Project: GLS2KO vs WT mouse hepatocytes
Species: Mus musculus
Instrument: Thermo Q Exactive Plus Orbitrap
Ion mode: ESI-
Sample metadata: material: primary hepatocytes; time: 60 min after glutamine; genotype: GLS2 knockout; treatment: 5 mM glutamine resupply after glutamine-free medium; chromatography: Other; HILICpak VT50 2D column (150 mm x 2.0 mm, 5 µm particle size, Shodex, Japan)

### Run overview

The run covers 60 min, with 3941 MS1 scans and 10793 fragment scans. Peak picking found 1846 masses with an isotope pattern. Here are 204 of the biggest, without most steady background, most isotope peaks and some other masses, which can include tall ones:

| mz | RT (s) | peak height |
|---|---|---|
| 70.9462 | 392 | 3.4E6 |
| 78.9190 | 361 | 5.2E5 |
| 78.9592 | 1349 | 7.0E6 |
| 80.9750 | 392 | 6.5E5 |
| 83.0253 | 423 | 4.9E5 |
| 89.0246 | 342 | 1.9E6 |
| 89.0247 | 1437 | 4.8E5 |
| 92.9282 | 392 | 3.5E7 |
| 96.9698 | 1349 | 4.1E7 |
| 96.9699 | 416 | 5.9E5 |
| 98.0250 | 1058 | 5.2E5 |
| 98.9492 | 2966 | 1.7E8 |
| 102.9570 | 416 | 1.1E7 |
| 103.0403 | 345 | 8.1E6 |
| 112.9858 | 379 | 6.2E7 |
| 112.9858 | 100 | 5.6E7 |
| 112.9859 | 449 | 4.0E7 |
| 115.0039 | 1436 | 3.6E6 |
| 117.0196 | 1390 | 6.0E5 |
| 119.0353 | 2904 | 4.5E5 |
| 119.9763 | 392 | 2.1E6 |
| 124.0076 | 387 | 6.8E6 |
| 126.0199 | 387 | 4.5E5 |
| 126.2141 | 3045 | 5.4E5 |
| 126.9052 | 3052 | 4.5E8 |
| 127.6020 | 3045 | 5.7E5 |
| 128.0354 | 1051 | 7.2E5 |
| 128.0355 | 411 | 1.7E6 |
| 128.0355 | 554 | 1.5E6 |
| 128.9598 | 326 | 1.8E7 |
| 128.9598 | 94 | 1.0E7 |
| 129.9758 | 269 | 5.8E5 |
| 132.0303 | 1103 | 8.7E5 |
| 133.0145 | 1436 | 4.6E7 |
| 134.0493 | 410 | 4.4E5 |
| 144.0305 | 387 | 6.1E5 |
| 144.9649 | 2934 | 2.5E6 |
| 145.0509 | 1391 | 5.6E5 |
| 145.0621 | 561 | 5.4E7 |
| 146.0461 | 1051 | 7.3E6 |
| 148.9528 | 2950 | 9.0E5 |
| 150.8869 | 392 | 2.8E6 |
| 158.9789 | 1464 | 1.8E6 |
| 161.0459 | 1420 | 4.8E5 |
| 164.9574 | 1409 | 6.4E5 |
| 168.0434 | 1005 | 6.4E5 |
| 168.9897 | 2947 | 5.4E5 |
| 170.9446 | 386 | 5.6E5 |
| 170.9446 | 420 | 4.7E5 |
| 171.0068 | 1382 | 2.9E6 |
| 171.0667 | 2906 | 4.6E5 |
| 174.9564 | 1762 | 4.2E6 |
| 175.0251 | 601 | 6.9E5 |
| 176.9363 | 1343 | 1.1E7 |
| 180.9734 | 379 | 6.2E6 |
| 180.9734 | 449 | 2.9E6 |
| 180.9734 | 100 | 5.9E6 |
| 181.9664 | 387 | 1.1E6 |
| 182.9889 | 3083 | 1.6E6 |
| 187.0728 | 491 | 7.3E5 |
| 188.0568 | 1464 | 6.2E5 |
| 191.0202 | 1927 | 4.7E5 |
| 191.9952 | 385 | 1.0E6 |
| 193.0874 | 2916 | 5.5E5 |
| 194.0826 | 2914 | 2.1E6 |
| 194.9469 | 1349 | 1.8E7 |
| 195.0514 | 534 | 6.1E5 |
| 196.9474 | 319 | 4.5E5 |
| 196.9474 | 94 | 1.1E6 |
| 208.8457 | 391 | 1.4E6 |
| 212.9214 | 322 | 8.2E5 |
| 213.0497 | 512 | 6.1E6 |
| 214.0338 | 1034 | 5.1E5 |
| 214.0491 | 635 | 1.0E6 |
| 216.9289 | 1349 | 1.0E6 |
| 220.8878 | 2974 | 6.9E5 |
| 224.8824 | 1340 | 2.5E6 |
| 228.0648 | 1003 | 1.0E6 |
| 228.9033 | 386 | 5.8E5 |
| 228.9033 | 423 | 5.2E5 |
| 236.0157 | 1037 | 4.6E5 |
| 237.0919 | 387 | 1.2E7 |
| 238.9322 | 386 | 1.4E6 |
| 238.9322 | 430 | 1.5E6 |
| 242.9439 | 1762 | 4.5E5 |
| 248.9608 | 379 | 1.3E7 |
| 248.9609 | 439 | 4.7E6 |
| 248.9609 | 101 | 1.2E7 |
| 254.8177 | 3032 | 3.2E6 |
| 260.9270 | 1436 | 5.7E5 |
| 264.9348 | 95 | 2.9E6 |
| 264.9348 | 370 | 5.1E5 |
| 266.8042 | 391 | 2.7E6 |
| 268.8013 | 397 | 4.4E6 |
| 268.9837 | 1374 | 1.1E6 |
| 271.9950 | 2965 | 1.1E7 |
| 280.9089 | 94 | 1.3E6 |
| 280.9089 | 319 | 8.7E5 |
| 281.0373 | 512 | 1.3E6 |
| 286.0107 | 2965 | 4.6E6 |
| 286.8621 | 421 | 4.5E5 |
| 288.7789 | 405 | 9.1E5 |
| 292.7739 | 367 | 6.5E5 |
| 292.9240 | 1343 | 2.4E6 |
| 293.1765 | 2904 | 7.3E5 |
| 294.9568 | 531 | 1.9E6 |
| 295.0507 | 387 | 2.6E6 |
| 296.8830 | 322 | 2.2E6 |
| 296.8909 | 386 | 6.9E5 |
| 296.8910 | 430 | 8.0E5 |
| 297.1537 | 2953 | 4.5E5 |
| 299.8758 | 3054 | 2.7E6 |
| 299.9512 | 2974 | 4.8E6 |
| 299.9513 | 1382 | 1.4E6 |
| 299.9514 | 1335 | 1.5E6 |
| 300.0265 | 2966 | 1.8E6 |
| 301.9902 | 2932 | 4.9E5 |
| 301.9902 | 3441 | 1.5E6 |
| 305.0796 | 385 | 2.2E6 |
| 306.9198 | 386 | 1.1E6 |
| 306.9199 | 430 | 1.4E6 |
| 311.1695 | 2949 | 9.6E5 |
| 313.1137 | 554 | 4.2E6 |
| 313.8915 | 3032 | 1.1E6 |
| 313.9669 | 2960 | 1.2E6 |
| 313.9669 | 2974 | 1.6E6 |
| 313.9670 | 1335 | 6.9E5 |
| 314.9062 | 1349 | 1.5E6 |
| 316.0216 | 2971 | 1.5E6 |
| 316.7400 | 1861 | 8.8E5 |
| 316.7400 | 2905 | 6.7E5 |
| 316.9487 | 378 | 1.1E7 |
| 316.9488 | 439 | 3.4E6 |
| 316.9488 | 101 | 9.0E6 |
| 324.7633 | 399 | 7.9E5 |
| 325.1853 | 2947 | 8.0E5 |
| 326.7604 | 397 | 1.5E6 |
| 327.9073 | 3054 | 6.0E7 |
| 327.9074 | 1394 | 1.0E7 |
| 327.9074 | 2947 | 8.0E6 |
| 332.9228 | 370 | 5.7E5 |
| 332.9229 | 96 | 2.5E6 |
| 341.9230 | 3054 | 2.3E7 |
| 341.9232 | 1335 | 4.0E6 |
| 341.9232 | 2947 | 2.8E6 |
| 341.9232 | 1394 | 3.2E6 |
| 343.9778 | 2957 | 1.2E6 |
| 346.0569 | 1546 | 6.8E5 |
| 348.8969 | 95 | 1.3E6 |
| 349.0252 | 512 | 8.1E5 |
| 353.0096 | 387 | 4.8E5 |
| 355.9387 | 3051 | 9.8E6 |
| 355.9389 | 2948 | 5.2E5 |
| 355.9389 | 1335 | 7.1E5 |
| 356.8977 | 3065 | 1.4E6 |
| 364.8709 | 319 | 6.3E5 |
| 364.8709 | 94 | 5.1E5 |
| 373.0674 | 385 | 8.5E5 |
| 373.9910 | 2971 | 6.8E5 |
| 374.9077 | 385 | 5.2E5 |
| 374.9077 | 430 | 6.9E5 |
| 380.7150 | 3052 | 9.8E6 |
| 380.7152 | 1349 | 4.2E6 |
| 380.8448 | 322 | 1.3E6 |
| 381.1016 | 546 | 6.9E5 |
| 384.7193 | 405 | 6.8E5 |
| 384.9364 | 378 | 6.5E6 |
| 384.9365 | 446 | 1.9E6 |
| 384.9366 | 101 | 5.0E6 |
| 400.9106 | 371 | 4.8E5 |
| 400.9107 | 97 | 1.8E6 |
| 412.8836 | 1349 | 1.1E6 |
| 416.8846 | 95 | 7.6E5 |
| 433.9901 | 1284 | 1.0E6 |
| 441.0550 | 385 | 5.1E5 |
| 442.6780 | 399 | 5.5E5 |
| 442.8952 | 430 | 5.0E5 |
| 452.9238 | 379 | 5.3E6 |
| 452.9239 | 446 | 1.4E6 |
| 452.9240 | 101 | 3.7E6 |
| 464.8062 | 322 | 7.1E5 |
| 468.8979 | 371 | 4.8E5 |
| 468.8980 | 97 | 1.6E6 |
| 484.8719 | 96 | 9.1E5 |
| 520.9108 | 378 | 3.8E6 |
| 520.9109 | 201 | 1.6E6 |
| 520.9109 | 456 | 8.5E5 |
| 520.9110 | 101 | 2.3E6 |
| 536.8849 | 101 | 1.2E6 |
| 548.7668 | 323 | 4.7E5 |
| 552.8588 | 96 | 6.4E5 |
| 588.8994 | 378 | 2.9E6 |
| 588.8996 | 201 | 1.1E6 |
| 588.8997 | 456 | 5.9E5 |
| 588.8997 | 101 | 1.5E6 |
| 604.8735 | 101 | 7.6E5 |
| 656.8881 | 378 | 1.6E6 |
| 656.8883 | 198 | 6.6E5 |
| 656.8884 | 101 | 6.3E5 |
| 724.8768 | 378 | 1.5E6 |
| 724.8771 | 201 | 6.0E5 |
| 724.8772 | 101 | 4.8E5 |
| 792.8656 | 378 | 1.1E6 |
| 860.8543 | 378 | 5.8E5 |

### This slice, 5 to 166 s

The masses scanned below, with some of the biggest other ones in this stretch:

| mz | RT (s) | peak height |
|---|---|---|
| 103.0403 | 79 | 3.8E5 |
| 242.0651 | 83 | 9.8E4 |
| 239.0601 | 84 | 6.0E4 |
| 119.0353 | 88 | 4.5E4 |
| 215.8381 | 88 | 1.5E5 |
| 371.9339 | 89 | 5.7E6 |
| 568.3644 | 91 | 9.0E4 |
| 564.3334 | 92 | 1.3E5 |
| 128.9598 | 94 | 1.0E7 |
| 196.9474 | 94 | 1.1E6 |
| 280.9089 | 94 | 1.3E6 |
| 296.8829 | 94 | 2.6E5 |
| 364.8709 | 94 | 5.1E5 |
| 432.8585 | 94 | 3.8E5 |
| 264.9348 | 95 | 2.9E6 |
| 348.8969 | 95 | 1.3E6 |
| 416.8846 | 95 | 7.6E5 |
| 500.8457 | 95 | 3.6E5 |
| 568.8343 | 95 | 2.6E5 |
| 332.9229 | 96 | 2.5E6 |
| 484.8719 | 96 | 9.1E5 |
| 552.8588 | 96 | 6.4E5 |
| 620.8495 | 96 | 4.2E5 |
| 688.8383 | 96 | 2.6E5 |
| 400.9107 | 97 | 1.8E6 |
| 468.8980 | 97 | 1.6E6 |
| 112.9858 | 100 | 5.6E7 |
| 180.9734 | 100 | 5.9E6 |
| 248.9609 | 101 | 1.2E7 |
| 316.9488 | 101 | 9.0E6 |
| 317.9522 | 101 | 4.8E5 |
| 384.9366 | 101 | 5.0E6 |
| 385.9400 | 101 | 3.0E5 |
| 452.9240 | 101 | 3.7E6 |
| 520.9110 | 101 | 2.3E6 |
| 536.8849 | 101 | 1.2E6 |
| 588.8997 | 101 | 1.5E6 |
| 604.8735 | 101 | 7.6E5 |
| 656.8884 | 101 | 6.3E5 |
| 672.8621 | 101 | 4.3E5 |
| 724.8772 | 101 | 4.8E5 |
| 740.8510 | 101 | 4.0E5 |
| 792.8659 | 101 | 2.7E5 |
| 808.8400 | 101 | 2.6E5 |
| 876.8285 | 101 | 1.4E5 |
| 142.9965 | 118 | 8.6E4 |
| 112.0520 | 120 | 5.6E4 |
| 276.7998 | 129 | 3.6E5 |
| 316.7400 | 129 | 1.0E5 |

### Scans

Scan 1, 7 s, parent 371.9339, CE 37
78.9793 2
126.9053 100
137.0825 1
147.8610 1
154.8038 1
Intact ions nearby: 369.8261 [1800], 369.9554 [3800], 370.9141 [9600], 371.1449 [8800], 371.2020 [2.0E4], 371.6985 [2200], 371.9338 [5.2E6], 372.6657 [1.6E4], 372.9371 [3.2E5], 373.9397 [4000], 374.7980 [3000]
Reads as inorganic or metal-containing ion.

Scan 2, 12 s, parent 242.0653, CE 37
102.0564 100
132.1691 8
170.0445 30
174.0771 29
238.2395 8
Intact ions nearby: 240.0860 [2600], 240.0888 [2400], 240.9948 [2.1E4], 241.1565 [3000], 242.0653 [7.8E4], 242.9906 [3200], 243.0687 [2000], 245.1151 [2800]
Composition C8H13NNaO6-; not identified further. This ion alone may not settle the call.
Assigned peaks:
  174.0771 C7H12NO4-
  170.0445 C5H9NNaO4-
  102.0564 C4H8NO2-

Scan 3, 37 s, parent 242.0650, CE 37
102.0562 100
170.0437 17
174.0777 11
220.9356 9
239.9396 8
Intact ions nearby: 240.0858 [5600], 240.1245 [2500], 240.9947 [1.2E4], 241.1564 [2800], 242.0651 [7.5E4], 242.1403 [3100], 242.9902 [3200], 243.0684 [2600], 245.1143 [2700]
C8H13NNaO6-; most likely C7H13NO4 as [M-H+HCOONa]-. No structure assigned. This ion alone may not settle the call.
Assigned peaks:
  174.0777 C7H12NO4-
  170.0437 C5H9NNaO4-
  102.0562 C4H8NO2-

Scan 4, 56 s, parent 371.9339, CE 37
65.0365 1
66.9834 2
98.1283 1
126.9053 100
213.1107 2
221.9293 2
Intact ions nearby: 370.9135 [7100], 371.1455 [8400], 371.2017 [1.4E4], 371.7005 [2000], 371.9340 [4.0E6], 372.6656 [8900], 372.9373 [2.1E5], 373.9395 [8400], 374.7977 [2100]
Reads as inorganic or metal-containing ion.

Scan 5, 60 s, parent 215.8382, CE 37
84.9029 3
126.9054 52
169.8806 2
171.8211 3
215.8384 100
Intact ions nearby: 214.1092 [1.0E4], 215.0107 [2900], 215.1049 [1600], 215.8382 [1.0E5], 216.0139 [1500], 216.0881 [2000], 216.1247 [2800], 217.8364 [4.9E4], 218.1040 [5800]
Reads as inorganic or metal-containing ion.

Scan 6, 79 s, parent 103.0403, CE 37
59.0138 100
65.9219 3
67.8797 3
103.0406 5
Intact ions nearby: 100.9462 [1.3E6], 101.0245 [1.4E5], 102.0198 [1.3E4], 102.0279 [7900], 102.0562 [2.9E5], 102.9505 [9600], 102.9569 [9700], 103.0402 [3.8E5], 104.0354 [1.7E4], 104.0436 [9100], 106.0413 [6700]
Composition C4H7O3-; not identified further.
Assigned peaks:
  103.0406 precursor
  59.0138 C2H3O2-

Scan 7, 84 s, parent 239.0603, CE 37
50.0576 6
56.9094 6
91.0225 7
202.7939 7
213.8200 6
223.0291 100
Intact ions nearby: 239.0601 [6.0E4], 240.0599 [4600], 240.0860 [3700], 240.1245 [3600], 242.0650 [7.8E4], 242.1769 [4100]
Formula candidates: C8H15O6S-, score 0.49.

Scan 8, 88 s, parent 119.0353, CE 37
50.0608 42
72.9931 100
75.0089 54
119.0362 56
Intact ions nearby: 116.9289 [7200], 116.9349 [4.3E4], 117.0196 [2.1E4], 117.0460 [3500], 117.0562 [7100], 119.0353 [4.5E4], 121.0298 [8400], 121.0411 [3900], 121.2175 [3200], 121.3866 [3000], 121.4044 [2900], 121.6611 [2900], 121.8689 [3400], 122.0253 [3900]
Composition C4H7O4-; not identified further.
Assigned peaks:
  119.0362 precursor
  75.0089 C2H3O3-
  72.9931 C2HO3-

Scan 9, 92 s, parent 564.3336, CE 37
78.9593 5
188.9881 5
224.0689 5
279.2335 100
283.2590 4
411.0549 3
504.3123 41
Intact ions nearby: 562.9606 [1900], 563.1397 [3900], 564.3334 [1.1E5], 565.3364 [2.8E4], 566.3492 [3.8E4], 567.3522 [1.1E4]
Level 3: LPC 18:2 | C26H50NO7P | [M+HCOO]-. The chain is known only by its carbons and double bonds.
Assigned peaks:
  504.3123 C25H47NO7P-
  279.2335 C18H31O2-
  224.0689 C7H15NO5P-
  78.9593 O3P-

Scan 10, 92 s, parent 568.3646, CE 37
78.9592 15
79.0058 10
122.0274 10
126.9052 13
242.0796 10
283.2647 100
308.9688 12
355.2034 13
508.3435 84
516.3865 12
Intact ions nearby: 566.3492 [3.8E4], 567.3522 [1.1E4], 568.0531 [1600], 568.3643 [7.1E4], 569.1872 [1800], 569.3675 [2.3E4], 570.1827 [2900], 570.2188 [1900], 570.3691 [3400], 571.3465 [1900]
LPC 18:0, C26H54NO7P, [M+HCOO]-; lysophosphatidylcholine by its class-specific fragments.
Assigned peaks:
  508.3435 C25H51NO7P-
  283.2647 C18H35O2-
  242.0796 C7H17NO6P-
  78.9592 O3P-

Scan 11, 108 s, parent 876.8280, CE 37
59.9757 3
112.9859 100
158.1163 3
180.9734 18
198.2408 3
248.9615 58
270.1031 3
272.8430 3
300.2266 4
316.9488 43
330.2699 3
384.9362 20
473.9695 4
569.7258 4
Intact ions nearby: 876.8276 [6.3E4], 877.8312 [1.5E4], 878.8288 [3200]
Likely salt cluster ion: C13H13O26Na11K-.

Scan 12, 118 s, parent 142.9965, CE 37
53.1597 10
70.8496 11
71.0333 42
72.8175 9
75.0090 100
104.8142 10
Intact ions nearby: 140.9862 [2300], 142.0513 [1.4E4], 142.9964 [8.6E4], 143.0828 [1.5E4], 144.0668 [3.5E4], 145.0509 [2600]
Best ion formula, uncertain: C3H4NaO5-. This ion alone may not settle the call.
Assigned peaks:
  75.0090 C2H3O3-

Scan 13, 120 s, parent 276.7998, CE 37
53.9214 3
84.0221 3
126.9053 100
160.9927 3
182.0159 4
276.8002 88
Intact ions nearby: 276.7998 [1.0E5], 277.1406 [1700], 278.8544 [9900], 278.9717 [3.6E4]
Reads as inorganic or metal-containing ion.

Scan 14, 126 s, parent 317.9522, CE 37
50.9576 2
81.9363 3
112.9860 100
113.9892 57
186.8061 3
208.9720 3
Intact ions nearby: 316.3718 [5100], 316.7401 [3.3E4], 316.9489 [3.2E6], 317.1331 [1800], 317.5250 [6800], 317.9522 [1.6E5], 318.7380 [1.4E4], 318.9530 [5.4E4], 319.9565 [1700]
Reads as inorganic or metal-containing ion.

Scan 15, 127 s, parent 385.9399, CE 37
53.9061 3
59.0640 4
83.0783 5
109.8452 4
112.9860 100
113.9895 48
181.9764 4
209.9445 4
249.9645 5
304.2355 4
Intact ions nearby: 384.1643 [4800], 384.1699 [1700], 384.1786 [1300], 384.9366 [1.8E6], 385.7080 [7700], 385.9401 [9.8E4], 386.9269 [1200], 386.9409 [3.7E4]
Reads as inorganic or metal-containing ion.

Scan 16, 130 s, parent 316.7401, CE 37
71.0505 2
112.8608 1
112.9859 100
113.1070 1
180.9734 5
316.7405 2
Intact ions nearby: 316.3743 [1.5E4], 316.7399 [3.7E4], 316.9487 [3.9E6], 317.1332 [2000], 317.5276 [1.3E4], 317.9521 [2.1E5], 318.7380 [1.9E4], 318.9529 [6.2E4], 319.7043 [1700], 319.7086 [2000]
Reads as inorganic or metal-containing ion. The spectrum may be mixed.

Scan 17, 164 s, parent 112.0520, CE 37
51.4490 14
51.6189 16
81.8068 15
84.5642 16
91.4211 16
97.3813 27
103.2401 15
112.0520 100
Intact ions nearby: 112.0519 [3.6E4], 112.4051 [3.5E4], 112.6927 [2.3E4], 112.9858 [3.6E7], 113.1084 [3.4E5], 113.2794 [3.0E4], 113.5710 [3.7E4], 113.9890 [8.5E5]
Best ion formula, uncertain: C4H6N3O-. A better scan would help confirm this. Much of the strong signal is not assigned to this ion. The spectrum may be mixed.

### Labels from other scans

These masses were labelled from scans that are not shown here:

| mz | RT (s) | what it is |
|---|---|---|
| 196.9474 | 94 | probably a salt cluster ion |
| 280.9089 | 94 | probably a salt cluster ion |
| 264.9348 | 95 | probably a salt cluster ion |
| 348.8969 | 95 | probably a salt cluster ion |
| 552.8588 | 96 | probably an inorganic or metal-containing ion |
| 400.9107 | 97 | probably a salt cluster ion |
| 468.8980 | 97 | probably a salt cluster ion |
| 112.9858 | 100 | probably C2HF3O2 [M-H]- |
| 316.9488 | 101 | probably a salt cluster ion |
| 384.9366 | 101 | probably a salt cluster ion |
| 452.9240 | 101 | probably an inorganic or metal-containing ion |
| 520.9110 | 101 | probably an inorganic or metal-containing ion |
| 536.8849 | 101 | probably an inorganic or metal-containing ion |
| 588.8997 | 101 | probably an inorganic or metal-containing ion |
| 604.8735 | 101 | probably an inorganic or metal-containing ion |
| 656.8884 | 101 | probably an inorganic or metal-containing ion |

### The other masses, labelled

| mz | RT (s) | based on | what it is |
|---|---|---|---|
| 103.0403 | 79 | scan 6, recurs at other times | C4H7O3- (perhaps background, or a peak's tail) |
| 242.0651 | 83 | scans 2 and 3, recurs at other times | probably C7H13NO4 [M-H+HCOONa]- (perhaps background, or a peak's tail) |
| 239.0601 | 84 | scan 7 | not assigned |
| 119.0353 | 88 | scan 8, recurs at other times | C4H7O4- (perhaps background, or a peak's tail) |
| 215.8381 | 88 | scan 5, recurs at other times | probably an inorganic or metal-containing ion (perhaps background, or a peak's tail) |
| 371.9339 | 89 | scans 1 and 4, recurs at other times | probably an inorganic or metal-containing ion (perhaps background, or a peak's tail) |
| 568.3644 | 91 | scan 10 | LPC 18:0, C26H54NO7P [M+HCOO]- |
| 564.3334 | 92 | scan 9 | LPC 18:2, C26H50NO7P [M+HCOO]- |
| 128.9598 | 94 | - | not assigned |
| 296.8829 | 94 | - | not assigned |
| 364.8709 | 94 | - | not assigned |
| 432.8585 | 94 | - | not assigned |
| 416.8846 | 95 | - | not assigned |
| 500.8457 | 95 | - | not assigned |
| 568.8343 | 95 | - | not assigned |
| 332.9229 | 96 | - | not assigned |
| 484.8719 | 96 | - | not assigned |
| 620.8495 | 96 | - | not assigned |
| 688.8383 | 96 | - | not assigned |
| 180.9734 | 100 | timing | probably [M-H+HCOONa]- of the molecule that gives 112.9858 (C2HF3O2) |
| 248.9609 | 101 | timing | probably [2M+Na-2H]- of the molecule that gives 112.9858 (C2HF3O2) |
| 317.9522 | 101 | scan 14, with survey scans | probably an isotope peak of 316.9488 |
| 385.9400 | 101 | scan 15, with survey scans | probably an isotope peak of 384.9366 |
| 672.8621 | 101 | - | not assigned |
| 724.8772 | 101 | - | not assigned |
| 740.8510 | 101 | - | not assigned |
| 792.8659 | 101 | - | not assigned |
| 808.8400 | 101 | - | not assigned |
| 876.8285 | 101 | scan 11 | probably a salt cluster ion |
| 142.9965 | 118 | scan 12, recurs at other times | tentatively C3H4NaO5- (perhaps background, or a peak's tail) |
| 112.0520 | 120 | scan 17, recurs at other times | tentatively C4H6N3O- (the spectrum may be mixed) (perhaps background, or a peak's tail) |
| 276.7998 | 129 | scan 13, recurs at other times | probably an inorganic or metal-containing ion (perhaps background, or a peak's tail) |
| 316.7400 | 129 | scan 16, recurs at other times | probably an inorganic or metal-containing ion (perhaps background, or a peak's tail) |

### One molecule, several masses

- At 100 s, 3 masses probably come from one molecule, C2HF3O2: 112.9858 [M-H]-, 180.9734 [M-H+HCOONa]- and 248.9609 [2M+Na-2H]-.